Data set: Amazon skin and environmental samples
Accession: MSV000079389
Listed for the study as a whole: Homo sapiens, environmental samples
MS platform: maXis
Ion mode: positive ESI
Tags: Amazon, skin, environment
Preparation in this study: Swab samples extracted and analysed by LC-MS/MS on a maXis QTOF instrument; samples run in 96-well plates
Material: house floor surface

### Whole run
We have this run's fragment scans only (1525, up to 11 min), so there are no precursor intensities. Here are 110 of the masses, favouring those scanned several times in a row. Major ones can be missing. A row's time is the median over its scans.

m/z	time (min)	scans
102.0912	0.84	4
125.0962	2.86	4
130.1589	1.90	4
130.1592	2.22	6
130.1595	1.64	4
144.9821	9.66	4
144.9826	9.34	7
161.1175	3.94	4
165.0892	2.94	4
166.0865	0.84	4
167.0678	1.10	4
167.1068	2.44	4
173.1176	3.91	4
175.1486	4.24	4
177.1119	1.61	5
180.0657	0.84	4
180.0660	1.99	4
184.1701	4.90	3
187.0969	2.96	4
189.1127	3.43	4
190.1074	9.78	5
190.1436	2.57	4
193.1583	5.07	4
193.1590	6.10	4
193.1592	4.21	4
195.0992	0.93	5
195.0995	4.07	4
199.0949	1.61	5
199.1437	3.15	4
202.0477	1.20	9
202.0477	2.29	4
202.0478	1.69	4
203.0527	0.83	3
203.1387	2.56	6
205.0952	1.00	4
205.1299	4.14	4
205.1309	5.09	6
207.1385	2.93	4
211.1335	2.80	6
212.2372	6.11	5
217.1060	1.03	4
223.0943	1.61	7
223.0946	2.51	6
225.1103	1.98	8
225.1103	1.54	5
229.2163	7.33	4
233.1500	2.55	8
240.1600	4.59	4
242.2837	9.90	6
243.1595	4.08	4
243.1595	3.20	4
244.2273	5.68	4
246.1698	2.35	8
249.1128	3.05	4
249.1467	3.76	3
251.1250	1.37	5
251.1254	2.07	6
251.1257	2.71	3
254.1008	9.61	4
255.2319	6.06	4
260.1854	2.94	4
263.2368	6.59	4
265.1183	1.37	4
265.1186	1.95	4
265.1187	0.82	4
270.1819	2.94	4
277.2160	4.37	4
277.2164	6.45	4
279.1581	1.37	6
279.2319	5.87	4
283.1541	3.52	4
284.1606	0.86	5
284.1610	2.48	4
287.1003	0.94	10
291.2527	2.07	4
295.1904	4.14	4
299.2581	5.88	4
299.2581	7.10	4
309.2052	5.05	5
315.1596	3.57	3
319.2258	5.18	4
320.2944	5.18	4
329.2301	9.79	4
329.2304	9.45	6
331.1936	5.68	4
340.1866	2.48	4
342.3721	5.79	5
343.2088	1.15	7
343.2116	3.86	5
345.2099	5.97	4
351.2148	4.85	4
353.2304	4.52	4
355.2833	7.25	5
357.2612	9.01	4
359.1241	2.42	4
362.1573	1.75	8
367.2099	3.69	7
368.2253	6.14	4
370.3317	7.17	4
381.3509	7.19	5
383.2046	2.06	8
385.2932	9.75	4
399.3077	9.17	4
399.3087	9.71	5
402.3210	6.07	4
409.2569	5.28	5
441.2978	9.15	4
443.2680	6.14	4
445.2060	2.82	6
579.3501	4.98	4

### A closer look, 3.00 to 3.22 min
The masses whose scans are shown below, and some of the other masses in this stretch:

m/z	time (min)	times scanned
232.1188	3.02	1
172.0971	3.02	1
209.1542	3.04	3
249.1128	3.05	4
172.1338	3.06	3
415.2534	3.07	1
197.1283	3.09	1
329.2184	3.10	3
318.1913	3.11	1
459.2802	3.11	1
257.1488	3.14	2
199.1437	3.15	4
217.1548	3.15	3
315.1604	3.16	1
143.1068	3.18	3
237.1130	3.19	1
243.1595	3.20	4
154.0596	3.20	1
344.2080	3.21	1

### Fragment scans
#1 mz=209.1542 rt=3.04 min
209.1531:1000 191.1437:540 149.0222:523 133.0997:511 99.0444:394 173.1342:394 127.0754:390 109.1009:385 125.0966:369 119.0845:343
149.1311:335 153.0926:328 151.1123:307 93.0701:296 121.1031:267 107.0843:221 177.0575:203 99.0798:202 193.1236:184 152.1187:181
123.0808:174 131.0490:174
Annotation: Ion C13H21O2+, likely [M+H]+ of C13H20O2; structure open.

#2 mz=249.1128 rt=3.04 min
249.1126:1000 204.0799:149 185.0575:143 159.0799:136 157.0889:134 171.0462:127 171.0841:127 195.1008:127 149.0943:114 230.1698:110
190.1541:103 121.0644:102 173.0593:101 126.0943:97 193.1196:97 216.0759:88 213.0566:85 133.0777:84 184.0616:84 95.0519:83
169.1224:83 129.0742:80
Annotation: Composition C14H17O4+; not identified further.

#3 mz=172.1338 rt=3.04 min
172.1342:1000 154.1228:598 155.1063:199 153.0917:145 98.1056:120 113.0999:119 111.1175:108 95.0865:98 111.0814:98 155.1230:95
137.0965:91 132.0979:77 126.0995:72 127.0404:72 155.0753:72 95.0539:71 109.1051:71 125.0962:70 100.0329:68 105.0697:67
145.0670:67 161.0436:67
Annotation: [M+H]+ of C9H17NO2; best candidate, uncertain: gabapentin, NCC1(CC(=O)O)CCCCC1.

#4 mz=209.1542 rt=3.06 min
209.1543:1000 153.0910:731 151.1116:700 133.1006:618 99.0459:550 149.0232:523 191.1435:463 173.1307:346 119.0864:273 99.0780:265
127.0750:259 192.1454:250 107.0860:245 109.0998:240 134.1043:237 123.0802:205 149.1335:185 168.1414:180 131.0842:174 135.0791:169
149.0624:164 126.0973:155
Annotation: Composition C13H21O2+; not identified further.

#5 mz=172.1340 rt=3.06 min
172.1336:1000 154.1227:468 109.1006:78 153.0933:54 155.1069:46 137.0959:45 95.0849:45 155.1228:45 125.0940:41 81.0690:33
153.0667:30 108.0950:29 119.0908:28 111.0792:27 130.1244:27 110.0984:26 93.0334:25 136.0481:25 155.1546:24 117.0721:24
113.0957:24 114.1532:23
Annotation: [M+H]+ of C9H17NO2; best candidate, uncertain: gabapentin, NCC1(CC(=O)O)CCCCC1. Estimated probability 0.55.
Ranked candidates for C9H17NO2 [M+H]+: gabapentin, NCC1(CC(=O)O)CCCCC1 0.55 | 8-amino-2-methyloct-2-enoic acid, CC(=CCCCCCN)C(=O)O 0.07 | none of these 0.38
Peaks: 172.1336: precursor | 155.1069: C9H15O2+ | 154.1227: C9H16NO+ | 137.0959: C9H13O+ | 113.0957: C7H13O+ | 109.1006: C8H13+ | 95.0849: C7H11+ | 93.0334: C6H5O+ | 81.0690: C6H9+

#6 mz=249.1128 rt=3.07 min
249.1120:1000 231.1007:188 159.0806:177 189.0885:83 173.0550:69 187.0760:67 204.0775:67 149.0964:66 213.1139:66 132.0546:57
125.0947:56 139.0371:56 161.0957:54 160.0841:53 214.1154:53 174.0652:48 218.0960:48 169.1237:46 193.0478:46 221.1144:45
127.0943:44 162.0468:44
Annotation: Composition C14H17O4+; not identified further.

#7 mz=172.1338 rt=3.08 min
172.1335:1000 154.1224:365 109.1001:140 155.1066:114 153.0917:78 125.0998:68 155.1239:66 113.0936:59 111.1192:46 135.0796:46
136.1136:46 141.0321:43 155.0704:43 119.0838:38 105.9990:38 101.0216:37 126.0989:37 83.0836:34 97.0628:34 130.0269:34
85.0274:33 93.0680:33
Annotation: Ion C9H18NO2+, likely [M+H]+ of C9H17NO2; structure open.

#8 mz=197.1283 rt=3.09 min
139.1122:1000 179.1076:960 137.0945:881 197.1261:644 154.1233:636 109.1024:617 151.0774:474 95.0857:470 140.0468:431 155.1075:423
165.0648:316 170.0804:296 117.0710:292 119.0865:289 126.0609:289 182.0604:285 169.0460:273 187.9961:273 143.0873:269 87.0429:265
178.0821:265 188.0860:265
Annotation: Losses from the precursor: HNCO to 154.1233. Small ions: 155.1075 C9H15O2+, 154.1233 C9H16NO+, 139.1122 C9H15O+, 119.0865 C9H11+, 95.0857 C7H11+.

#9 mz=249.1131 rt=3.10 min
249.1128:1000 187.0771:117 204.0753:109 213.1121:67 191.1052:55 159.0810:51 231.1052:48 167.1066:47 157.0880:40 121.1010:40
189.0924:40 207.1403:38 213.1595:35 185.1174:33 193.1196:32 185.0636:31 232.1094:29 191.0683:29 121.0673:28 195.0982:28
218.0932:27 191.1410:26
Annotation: Best ion formula, uncertain: C14H17O4+.

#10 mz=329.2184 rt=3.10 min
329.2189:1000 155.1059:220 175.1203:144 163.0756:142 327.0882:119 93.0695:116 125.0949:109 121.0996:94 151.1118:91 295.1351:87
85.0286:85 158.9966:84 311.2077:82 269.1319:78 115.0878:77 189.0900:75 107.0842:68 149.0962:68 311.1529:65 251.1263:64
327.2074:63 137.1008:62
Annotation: Best ion formula, uncertain: C15H29N4O4+. This scan alone may not settle the call. Estimated probability 0.79.
Peaks: 329.2189: precursor | 311.2077: C15H27N4O3+ | 251.1263: C12H17N3O3+• | 189.0900: C12H13O2+ | 163.0756: C10H11O2+ | 155.1059: C9H15O2+ | 151.1118: C10H15O+ | 149.0962: C10H13O+ | 93.0695: C7H9+ | 85.0286: C4H5O2+

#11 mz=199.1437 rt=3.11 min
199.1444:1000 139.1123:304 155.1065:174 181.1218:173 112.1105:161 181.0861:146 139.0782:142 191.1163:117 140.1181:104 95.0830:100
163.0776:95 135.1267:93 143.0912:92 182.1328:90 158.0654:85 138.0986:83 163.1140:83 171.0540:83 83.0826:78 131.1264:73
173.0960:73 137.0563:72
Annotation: Best ion formula, uncertain: C10H19N2O2+. This scan alone may not settle the call.

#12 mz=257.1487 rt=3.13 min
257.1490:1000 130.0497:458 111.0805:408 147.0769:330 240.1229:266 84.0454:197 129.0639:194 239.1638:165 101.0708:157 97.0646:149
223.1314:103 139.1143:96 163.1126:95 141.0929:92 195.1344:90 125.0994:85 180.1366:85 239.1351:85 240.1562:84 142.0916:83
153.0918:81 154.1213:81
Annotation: Best ion formula, uncertain: C12H21N2O4+. Estimated probability 0.78.
Ranked candidates for C12H20N2O4 [M+H]+: 5-amino-2-(3-methylidenehexanoylamino)-5-oxopentanoic acid, C=C(CCC)CC(=O)NC(CCC(N)=O)C(=O)O 0.18 | N(2)-[(2E)-3-methylhex-2-enoyl]-glutamine, CCCC(C)=CC(=O)NC(CCC(N)=O)C(=O)O 0.04 | 5-amino-2-(hept-2-enoylamino)-5-oxopentanoic acid, CCCCC=CC(=O)NC(CCC(N)=O)C(=O)O (in silico) 0.03 | none of these 0.75
Peaks: 257.1490: precursor | 240.1229: C12H18NO4+ | 163.1126: C11H15O+ | 153.0918: C9H13O2+ | 147.0769: C5H11N2O3+ | 130.0497: C5H8NO3+ | 111.0805: C7H11O+ | 101.0708: C4H9N2O+ | 97.0646: C6H9O+ | 84.0454: C4H6NO+

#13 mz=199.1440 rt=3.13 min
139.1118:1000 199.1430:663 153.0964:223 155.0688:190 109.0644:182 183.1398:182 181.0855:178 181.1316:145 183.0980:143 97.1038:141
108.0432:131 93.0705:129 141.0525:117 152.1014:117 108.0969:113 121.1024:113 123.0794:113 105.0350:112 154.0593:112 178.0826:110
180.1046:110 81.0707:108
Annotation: Ion C10H19N2O2+, likely [M+H]+ of C10H18N2O2; structure open.

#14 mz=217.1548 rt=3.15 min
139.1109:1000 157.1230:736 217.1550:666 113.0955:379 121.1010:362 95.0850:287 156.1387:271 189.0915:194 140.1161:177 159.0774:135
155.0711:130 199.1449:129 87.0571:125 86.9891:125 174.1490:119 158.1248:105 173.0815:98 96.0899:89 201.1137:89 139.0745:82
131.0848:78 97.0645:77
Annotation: Best ion formula, uncertain: C10H21N2O3+. Estimated probability 0.72.
Peaks: 217.1550: precursor | 199.1449: C10H19N2O2+ | 174.1490: C9H20NO2+ | 159.0774: C6H11N2O3+ | 157.1230: C9H17O2+ | 156.1387: C9H18NO+ | 139.1109: C9H15O+ | 139.0745: C8H11O2+ | 121.1010: C9H13+ | 113.0955: C7H13O+ | 97.0645: C6H9O+ | 95.0850: C7H11+

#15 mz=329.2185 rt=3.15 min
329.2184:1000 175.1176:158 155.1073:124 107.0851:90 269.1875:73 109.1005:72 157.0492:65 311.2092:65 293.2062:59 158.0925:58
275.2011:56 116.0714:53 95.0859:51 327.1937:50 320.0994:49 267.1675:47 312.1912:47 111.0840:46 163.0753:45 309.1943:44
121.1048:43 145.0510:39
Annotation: Best ion formula, uncertain: C15H29N4O4+. Estimated probability 0.81.
Ranked candidates for C15H28N4O4 [M+H]+: CC(=O)CCCCCCC(=O)NC(CCCN=C(N)N)C(=O)O 0.10 | none of these 0.90
Peaks: 329.2184: precursor | 312.1912: C15H26N3O4+ | 311.2092: C15H27N4O3+ | 269.1875: C14H25N2O3+ | 163.0753: C10H11O2+ | 158.0925: C6H12N3O2+ | 157.0492: C7H9O4+ | 155.1073: C9H15O2+ | 145.0510: C7H5N4+ | 116.0714: C5H10NO2+ | 109.1005: C8H13+ | 107.0851: C8H11+ | 95.0859: C7H11+

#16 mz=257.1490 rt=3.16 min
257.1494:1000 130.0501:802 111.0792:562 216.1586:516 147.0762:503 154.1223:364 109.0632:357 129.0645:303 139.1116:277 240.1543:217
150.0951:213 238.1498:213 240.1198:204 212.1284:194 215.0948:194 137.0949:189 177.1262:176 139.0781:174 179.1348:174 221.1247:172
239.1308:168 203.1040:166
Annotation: Best ion formula, uncertain: C12H21N2O4+. This scan alone may not settle the call.

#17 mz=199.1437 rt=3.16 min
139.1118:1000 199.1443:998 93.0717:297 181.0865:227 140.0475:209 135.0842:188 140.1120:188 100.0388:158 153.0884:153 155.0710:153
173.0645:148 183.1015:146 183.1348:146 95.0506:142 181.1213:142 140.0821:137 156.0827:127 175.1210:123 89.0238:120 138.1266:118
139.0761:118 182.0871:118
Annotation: Best ion formula, uncertain: C10H19N2O2+. This scan alone may not settle the call.

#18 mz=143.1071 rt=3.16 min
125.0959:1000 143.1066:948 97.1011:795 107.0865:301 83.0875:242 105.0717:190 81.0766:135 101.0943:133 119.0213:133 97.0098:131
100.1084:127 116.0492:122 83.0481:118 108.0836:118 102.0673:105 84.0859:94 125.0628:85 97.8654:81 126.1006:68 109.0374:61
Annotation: Ion C8H15O2+, likely [M+H]+ of C8H14O2; structure open. This scan alone may not settle the call. Estimated probability 0.92.
Ranked candidates for C8H14O2 [M+H]+: gamma-Octanolactone, CCCCC1CCC(=O)O1 0.09 | 3,6-Octanedione, CCC(=O)CCC(=O)CC 0.04 | 6-methylheptane-2,5-dione, CC(=O)CCC(=O)C(C)C 0.03 | 3-methylheptane-2,6-dione, CC(=O)CCC(C)C(C)=O 0.03 | 2,5-Octanedione, CCCC(=O)CCC(C)=O 0.03 | none of these 0.78
Peaks: 143.1066: precursor | 125.0959: C8H13O+ | 107.0865: C8H11+ | 97.1011: C7H13+ | 83.0481: C5H7O+

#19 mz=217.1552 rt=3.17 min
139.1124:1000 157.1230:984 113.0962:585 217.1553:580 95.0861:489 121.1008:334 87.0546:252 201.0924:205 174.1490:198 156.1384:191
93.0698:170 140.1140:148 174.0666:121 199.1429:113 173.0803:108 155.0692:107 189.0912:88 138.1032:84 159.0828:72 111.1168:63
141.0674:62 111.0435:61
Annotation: Best ion formula, uncertain: C10H21N2O3+. Estimated probability 0.72.
Peaks: 217.1553: precursor | 199.1429: C10H19N2O2+ | 174.1490: C9H20NO2+ | 157.1230: C9H17O2+ | 156.1384: C9H18NO+ | 139.1124: C9H15O+ | 121.1008: C9H13+ | 113.0962: C7H13O+ | 111.1168: C8H15+ | 111.0435: C6H7O2+ | 95.0861: C7H11+ | 93.0698: C7H9+ | 87.0546: C3H7N2O+

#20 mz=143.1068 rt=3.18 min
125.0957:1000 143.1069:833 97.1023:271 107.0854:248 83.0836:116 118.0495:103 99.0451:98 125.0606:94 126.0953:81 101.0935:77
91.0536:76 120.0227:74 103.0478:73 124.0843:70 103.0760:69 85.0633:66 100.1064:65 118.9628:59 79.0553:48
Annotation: Ion C8H15O2+, likely [M+H]+ of C8H14O2; structure open. Estimated probability 0.80. Likely class: Lactones. This scan alone may not settle the call.
Ranked candidates for C8H14O2 [M+H]+: gamma-Octanolactone, CCCCC1CCC(=O)O1 0.17 | CCCC1CCCC(=O)O1 0.13 | 4,6-dimethyloxepan-2-one, CC1COC(=O)CC(C)C1 0.11 | none of these 0.59
Peaks: 143.1069: precursor | 125.0957: C8H13O+ | 107.0854: C8H11+ | 103.0760: C5H11O2+ | 99.0451: C5H7O2+ | 91.0536: C7H7+

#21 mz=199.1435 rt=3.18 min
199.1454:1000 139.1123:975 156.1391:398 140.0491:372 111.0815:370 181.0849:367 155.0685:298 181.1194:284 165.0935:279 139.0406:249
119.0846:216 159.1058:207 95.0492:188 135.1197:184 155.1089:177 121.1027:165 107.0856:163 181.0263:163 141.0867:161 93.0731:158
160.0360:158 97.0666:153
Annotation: Best ion formula, uncertain: C10H19N2O2+. This scan alone may not settle the call. Much of the strong signal is not assigned to this ion.

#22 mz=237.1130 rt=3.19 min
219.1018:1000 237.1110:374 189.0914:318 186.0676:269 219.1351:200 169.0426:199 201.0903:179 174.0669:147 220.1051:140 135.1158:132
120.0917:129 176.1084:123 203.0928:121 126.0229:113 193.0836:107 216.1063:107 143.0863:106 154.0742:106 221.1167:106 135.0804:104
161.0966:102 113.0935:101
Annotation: Composition C13H17O4+; not identified further. Estimated probability 0.96.
Peaks: 237.1110: precursor | 219.1018: C13H15O3+ | 201.0903: C13H13O2+ | 189.0914: C12H13O2+ | 186.0676: C12H10O2+• | 174.0669: C11H10O2+• | 161.0966: C11H13O+ | 143.0863: C11H11+ | 135.0804: C9H11O+

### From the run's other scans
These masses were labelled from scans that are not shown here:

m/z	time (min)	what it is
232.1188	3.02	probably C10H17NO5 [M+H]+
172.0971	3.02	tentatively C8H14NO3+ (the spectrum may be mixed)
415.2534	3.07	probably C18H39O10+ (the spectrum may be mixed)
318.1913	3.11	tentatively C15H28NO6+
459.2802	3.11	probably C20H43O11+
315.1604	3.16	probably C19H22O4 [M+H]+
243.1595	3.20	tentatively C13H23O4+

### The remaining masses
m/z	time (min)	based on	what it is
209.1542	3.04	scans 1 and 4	probably C13H20O2 [M+H]+
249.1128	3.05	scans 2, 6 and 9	probably C14H17O4+
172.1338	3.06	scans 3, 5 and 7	tentatively gabapentin, C9H17NO2 [M+H]+
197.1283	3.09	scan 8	unlabelled
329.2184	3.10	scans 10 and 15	tentatively C15H29N4O4+
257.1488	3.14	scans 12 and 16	tentatively C12H21N2O4+
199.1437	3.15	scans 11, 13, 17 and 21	probably C10H18N2O2 [M+H]+
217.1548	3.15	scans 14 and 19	tentatively C10H21N2O3+
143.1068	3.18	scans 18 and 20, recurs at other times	probably C8H14O2 [M+H]+ (perhaps background, or a peak's tail)
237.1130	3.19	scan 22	C13H17O4+
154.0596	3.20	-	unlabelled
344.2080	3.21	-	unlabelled